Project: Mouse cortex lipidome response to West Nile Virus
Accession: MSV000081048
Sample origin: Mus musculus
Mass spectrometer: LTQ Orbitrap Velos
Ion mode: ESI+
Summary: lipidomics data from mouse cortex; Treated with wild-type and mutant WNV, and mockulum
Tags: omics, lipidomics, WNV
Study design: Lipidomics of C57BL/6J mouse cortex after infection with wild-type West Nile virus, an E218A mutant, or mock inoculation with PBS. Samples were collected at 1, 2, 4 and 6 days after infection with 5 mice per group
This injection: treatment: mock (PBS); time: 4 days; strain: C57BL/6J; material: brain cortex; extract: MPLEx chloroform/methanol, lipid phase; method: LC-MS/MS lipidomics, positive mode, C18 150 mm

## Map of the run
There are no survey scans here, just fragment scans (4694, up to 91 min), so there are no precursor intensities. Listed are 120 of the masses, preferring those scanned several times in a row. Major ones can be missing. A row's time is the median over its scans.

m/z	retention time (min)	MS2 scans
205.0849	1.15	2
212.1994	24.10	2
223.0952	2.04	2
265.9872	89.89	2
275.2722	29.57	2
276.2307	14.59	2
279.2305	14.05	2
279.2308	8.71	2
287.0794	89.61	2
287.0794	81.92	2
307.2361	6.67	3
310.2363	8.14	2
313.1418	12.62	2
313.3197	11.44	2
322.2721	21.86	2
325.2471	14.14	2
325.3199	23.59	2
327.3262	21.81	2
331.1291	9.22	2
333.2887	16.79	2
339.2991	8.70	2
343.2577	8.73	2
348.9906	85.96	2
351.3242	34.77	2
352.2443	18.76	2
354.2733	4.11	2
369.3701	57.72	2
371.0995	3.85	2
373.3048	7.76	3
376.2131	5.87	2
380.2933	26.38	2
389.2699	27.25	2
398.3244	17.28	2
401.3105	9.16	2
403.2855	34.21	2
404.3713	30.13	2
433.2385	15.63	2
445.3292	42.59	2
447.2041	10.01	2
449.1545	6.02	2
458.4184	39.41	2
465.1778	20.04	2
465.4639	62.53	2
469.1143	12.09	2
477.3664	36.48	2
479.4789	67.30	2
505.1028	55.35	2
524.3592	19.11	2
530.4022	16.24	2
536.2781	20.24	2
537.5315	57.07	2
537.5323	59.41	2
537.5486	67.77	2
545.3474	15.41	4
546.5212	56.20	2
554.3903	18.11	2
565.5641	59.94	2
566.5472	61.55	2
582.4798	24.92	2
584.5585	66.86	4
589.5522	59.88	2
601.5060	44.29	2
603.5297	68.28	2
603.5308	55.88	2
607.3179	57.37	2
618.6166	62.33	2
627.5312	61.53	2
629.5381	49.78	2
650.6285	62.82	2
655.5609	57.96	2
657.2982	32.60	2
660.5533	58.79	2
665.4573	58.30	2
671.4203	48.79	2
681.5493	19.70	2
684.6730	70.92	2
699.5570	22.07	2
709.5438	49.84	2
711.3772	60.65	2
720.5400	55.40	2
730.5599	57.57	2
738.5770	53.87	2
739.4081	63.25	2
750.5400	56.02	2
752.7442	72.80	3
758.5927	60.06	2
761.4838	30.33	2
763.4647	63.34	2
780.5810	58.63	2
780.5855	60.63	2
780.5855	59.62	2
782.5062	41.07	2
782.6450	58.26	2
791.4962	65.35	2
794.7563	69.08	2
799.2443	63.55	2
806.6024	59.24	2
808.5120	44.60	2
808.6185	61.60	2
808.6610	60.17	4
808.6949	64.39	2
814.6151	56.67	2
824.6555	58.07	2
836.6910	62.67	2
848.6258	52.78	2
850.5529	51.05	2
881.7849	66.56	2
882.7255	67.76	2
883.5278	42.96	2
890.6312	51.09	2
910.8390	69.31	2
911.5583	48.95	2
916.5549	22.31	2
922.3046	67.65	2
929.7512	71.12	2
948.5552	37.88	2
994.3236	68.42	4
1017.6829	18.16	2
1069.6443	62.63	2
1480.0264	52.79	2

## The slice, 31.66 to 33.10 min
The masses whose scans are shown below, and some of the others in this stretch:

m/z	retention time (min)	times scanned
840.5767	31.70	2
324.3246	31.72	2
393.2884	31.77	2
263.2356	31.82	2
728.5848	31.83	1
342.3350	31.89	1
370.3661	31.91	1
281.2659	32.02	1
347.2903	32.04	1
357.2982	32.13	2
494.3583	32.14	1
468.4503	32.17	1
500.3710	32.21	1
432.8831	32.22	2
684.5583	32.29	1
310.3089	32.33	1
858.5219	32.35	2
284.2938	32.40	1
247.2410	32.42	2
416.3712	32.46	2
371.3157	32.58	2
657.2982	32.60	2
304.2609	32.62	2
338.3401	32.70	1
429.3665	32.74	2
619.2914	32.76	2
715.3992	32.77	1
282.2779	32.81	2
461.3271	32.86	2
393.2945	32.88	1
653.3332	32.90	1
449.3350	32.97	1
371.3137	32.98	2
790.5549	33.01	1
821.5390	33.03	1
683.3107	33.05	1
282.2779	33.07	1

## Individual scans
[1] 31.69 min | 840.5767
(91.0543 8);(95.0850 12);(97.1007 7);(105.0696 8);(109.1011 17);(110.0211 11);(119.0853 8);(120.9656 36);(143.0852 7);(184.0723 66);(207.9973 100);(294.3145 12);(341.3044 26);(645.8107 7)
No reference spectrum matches. No formula scored well. Low-mass fragments fit 119.0853 C9H11+, 109.1011 C8H13+, 105.0696 C8H9+, 95.0850 C7H11+, 91.0543 C7H7+.

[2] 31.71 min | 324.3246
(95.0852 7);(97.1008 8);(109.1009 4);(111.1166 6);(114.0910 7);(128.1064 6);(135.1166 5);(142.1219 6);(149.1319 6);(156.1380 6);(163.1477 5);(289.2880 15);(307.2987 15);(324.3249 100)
Assigned ions: 307.2987 C21H39O+, 289.2880 C21H37+, 114.0910 C6H12NO+, 111.1166 C8H15+, 97.1008 C7H13+, 95.0852 C7H11+. Ion C21H42NO+, likely [M+H]+ of C21H41NO; structure open. Confidence 0.94. Class: Fatty Acyls.

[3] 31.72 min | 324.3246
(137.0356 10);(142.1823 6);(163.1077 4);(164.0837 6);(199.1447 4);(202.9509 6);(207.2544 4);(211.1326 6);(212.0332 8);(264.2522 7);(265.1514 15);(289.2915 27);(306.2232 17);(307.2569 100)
Ion formula C21H42NO+; adduct and structure open. This scan alone may not settle the call.

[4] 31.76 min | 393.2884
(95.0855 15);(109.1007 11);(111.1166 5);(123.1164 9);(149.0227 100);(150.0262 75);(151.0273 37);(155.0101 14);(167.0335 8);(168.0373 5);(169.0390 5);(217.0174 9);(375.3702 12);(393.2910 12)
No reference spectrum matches. No formula scored well. Low-mass fragments fit 123.1164 C9H15+, 111.1166 C8H15+, 109.1007 C8H13+, 95.0855 C7H11+.

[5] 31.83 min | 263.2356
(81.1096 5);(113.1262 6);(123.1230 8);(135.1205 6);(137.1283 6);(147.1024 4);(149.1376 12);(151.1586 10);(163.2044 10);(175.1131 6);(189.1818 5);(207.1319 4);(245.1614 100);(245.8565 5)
Ion formula C18H31O+; adduct and structure open. This scan alone may not settle the call. Much of the strong signal is not assigned to this ion.

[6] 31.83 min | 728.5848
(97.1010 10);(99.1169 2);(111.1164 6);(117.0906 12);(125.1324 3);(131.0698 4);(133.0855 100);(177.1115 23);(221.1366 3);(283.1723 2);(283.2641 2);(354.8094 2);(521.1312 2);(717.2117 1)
Tentatively CCCCCCCCCCCCCCCCCCOCCOCCOCCOCCOCCOCCOCCOCCOCCOCCO or a related isomer (C38H78O11, [M+NH4]+). Confidence 0.63. Class: Organooxygen compounds.

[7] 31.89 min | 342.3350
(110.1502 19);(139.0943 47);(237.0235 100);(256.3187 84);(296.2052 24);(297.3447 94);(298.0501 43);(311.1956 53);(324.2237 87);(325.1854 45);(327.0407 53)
Ion formula C21H44NO2+; adduct and structure open. This scan alone may not settle the call.

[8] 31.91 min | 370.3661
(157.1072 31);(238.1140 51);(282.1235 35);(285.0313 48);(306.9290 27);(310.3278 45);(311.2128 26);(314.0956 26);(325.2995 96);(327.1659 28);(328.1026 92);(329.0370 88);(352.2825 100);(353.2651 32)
Best ion formula, uncertain: C23H48NO2+. Much of the strong signal is not assigned to this ion.

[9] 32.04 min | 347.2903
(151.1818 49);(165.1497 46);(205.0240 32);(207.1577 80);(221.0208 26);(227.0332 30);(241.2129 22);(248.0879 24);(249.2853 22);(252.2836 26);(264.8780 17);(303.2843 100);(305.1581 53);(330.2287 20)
Best ion formula, uncertain: C21H40NaO2+. This ion alone may not settle the call. Much of the strong signal is not assigned to this ion.

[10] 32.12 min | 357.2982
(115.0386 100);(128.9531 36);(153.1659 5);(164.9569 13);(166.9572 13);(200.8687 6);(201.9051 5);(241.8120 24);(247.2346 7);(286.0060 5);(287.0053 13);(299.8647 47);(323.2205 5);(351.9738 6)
Ion C21H41O4+, likely [M+H]+ of C21H40O4; structure open.

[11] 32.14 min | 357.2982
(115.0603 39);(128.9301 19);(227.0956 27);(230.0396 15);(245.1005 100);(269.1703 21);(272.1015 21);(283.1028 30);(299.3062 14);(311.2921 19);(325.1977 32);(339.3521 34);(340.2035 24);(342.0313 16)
Best ion formula, uncertain: C21H41O4+. Much of the strong signal is not assigned to this ion.

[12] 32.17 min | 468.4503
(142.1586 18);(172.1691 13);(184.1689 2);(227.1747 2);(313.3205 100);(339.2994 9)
Assigned ions: 313.3205 C19H41N2O+, 142.1586 C9H20N+. Best ion formula, uncertain: C28H58N3O2+. Confidence 0.62. Class: Carboxylic acids and derivatives.

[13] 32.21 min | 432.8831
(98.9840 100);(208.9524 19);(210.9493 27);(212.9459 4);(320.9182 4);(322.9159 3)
Reads as inorganic or metal-containing ion. Confidence 0.80.

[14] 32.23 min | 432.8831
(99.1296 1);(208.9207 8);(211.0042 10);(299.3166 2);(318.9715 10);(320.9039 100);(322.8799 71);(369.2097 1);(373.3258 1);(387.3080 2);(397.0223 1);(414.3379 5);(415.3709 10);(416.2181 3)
Reads as inorganic or metal-containing ion. This scan alone may not settle the call. Confidence 0.78.

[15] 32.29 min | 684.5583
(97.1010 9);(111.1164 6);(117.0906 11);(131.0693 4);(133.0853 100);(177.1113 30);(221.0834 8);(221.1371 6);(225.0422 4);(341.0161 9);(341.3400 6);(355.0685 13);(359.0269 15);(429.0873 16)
Reads as siloxane background ion. Confidence 0.95.

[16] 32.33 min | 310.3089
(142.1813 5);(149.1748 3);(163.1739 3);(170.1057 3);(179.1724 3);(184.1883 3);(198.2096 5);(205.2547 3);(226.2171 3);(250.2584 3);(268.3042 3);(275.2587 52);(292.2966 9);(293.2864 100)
Best ion formula, uncertain: C20H40NO+.

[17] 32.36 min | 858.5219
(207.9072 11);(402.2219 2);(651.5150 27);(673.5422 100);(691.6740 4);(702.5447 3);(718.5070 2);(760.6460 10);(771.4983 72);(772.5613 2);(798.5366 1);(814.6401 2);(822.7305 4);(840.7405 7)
Ion C46H78NNaO10P+, likely [M+Na]+ of C46H78NO10P; structure open. Confidence 0.91. Class: Glycerophospholipids. This scan alone may not settle the call.

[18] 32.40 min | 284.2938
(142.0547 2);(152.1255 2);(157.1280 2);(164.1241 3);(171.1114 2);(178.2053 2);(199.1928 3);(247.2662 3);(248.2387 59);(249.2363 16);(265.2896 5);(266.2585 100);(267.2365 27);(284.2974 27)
Best ion formula, uncertain: C18H38NO+. This scan alone may not settle the call.

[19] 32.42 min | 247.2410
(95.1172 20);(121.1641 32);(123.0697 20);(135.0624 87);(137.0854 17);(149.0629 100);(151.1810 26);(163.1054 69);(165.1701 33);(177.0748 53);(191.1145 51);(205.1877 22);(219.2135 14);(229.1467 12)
Ion formula C18H31+; adduct and structure open. This scan alone may not settle the call. Much of the strong signal is not assigned to this ion.

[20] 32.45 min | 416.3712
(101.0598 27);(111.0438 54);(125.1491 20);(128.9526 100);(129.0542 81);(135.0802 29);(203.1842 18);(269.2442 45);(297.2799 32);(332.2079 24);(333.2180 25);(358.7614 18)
Best ion formula, uncertain: C24H50NO4+. This scan alone may not settle the call.

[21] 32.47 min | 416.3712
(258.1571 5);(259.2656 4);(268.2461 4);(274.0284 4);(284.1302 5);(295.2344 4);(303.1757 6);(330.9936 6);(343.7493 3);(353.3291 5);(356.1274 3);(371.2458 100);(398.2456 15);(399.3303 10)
Best ion formula, uncertain: C24H50NO4+. Much of the strong signal is not assigned to this ion.

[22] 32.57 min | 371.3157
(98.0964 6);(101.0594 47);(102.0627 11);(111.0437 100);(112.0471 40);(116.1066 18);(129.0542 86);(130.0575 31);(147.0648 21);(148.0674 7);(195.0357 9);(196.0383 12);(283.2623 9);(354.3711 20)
Assigned ions: 283.2623 C18H35O2+, 147.0648 C6H11O4+, 129.0542 C6H9O3+, 111.0437 C6H7O2+, 101.0594 C5H9O2+. Tentatively Di(2-ethylhexyl) adipate, CCCCC(CC)COC(=O)CCCCC(=O)OCC(CC)CCCC (C22H42O4, [M+H]+). Confidence 0.69. Class: Fatty Acyls.
Structure candidates for C22H42O4 [M+H]+, most likely first: Di(2-ethylhexyl) adipate, CCCCC(CC)COC(=O)CCCCC(=O)OCC(CC)CCCC: 0.69 | Dioctyl adipate, CCCCCCCCOC(=O)CCCCC(=O)OCCCCCCCC: 0.08 | not listed: 0.23

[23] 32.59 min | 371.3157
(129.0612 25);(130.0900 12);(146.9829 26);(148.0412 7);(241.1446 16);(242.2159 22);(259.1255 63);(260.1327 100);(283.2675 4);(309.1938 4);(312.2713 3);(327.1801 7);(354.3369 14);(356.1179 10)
Ion formula C22H43O4+; adduct and structure open. This scan alone may not settle the call. Much of the strong signal is not assigned to this ion.

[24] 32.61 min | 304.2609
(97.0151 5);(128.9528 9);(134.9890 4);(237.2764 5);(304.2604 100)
Best ion formula, uncertain: C18H35NNaO+. This ion alone may not settle the call.

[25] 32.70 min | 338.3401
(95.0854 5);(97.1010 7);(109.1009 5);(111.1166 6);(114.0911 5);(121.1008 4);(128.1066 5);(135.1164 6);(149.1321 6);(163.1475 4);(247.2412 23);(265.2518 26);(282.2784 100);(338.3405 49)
Fragments: 282.2784 C18H36NO+, 265.2518 C18H33O+, 149.1321 C11H17+, 135.1164 C10H15+, 111.1166 C8H15+, 97.1010 C7H13+. Ion C22H44NO+, likely [M+H]+ of C22H43NO; structure open. Confidence 0.95.
Structure candidates for C22H43NO [M+H]+, most likely first: N-tert-butyloctadec-9-enamide, CCCCCCCCC=CCCCCCCCC(=O)NC(C)(C)C: 0.12 | not listed: 0.88

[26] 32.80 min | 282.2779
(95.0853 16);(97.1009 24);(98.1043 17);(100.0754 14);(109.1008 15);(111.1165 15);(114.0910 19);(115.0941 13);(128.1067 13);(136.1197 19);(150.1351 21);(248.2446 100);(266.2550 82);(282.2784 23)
Fragment formulas: 114.0910 C6H12NO+, 111.1165 C8H15+, 97.1009 C7H13+, 95.0853 C7H11+. Ion formula C18H36NO+; adduct and structure open. Much of the strong signal is not assigned to this ion.

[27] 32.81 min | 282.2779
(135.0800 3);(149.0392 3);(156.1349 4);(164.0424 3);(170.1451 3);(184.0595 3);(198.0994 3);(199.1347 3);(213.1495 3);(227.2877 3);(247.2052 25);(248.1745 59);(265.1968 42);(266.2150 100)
Best ion formula, uncertain: C18H36NO+. Much of the strong signal is not assigned to this ion.

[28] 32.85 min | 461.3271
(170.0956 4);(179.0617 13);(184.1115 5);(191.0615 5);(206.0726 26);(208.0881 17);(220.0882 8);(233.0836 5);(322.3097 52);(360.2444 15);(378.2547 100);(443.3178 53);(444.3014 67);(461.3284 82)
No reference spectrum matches. Formula candidates: C28H46ClN2O+, score 0.57. Top candidate: [M+H]+ of C28H45ClN2O. Assuming C28H46ClN2O+: fragments: 444.3014 C28H43ClNO+, 443.3178 C28H44ClN2+, 378.2547 C23H37ClNO+. Precursor loses NH3 to 444.3014, H2O to 443.3178.

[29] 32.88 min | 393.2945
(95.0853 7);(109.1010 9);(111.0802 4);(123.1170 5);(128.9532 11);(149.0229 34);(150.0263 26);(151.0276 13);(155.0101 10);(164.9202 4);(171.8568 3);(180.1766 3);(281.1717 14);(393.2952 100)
Peaks explained: 281.1717 C14H26NaO4+, 123.1170 C9H15+, 109.1010 C8H13+, 95.0853 C7H11+. Best ion formula, uncertain: C22H42NaO4+.

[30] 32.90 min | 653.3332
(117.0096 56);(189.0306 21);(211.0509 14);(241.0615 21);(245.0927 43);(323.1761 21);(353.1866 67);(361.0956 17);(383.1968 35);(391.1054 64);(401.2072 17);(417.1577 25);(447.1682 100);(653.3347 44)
Assigned product ions: 447.1682 C20H33O7P2+, 391.1054 C16H25O7P2+, 353.1866 C19H30O4P+. Best ion formula, uncertain: C34H55O8P2+. Confidence 0.57.

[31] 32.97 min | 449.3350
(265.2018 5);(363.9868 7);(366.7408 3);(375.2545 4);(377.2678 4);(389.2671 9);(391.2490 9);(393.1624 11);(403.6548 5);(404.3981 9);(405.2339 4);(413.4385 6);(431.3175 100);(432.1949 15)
Best ion formula, uncertain: C26H45N2O4+. This scan alone may not settle the call. Much of the strong signal is not assigned to this ion.

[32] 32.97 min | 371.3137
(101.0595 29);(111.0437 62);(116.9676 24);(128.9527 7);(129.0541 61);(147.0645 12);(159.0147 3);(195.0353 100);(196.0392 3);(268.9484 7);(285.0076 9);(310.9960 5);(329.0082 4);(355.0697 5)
Assigned ions: 147.0645 C6H11O4+, 129.0541 C6H9O3+, 111.0437 C6H7O2+, 101.0595 C5H9O2+. Ion formula C22H43O4+; adduct and structure open. Confidence 0.98. Class: Fatty Acyls.

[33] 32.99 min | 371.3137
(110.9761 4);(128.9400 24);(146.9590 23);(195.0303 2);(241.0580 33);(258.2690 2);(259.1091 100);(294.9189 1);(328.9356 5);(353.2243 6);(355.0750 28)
Ion formula C22H43O4+; adduct and structure open. This scan alone may not settle the call. Much of the strong signal is not assigned to this ion.

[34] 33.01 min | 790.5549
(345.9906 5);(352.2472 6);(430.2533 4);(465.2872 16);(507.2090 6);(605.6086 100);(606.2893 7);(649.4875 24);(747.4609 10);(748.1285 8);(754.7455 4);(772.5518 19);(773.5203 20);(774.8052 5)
Best ion formula, uncertain: C42H81NO10P+. Confidence 0.55.

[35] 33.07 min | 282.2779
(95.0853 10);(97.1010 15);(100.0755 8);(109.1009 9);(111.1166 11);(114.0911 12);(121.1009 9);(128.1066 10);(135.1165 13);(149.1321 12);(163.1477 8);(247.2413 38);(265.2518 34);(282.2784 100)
Fragments: 265.2518 C18H33O+, 247.2413 C18H31+, 97.1010 C7H13+. A weak lead: FA 18:1 amide, C18H35NO, [M+H]+. Confidence 0.50.

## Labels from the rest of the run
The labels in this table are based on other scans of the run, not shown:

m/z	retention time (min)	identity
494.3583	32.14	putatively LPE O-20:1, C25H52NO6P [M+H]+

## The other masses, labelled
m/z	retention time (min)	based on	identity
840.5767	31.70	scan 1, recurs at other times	unknown (perhaps background, or a peak's tail)
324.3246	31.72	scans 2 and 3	probably C21H41NO [M+H]+
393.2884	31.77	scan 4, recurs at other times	unknown (perhaps background, or a peak's tail)
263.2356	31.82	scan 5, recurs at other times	probably C18H31O+ (the spectrum may be mixed) (perhaps background, or a peak's tail)
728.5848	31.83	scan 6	tentatively CCCCCCCCCCCCCCCCCCOCCOCCOCCOCCOCCOCCOCCOCCOCCOCCO or an isomer, C38H78O11 [M+NH4]+, usually a lab contaminant
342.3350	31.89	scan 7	probably C21H44NO2+
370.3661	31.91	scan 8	tentatively C23H48NO2+ (the spectrum may be mixed)
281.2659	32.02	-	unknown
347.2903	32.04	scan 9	tentatively C21H40NaO2+ (the spectrum may be mixed)
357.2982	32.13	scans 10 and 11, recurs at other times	probably C21H40O4 [M+H]+ (perhaps background, or a peak's tail)
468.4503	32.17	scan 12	tentatively C28H58N3O2+
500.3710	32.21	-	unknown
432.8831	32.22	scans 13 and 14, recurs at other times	probably an inorganic or metal-containing ion (perhaps background, or a peak's tail)
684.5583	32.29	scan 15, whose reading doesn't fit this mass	unknown
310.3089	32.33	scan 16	tentatively C20H40NO+
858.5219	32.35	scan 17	probably C46H78NO10P [M+Na]+
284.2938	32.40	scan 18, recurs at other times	tentatively C18H38NO+ (perhaps background, or a peak's tail)
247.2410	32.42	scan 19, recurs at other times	probably C18H31+ (the spectrum may be mixed) (perhaps background, or a peak's tail)
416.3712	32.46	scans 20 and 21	tentatively C24H50NO4+
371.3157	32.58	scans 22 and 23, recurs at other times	tentatively Di(2-ethylhexyl) adipate, C22H42O4 [M+H]+, usually a lab contaminant (perhaps background, or a peak's tail)
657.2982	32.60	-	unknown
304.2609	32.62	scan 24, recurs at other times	tentatively C18H35NNaO+ (perhaps background, or a peak's tail)
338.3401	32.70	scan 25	probably C22H43NO [M+H]+
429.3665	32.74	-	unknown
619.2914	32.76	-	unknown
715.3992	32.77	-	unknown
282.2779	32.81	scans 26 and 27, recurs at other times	probably C18H36NO+ (the spectrum may be mixed) (perhaps background, or a peak's tail)
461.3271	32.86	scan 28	unknown
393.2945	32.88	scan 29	tentatively C22H42NaO4+
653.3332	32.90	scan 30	tentatively C34H55O8P2+
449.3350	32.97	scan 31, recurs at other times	tentatively C26H45N2O4+ (the spectrum may be mixed) (perhaps background, or a peak's tail)
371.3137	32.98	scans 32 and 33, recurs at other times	C22H43O4+ (perhaps background, or a peak's tail)
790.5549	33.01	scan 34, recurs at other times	tentatively C42H81NO10P+ (perhaps background, or a peak's tail)
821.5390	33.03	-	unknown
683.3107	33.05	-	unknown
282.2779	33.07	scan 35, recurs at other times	tentatively FA 18:1 amide, C18H35NO [M+H]+, usually a lab contaminant (perhaps background, or a peak's tail)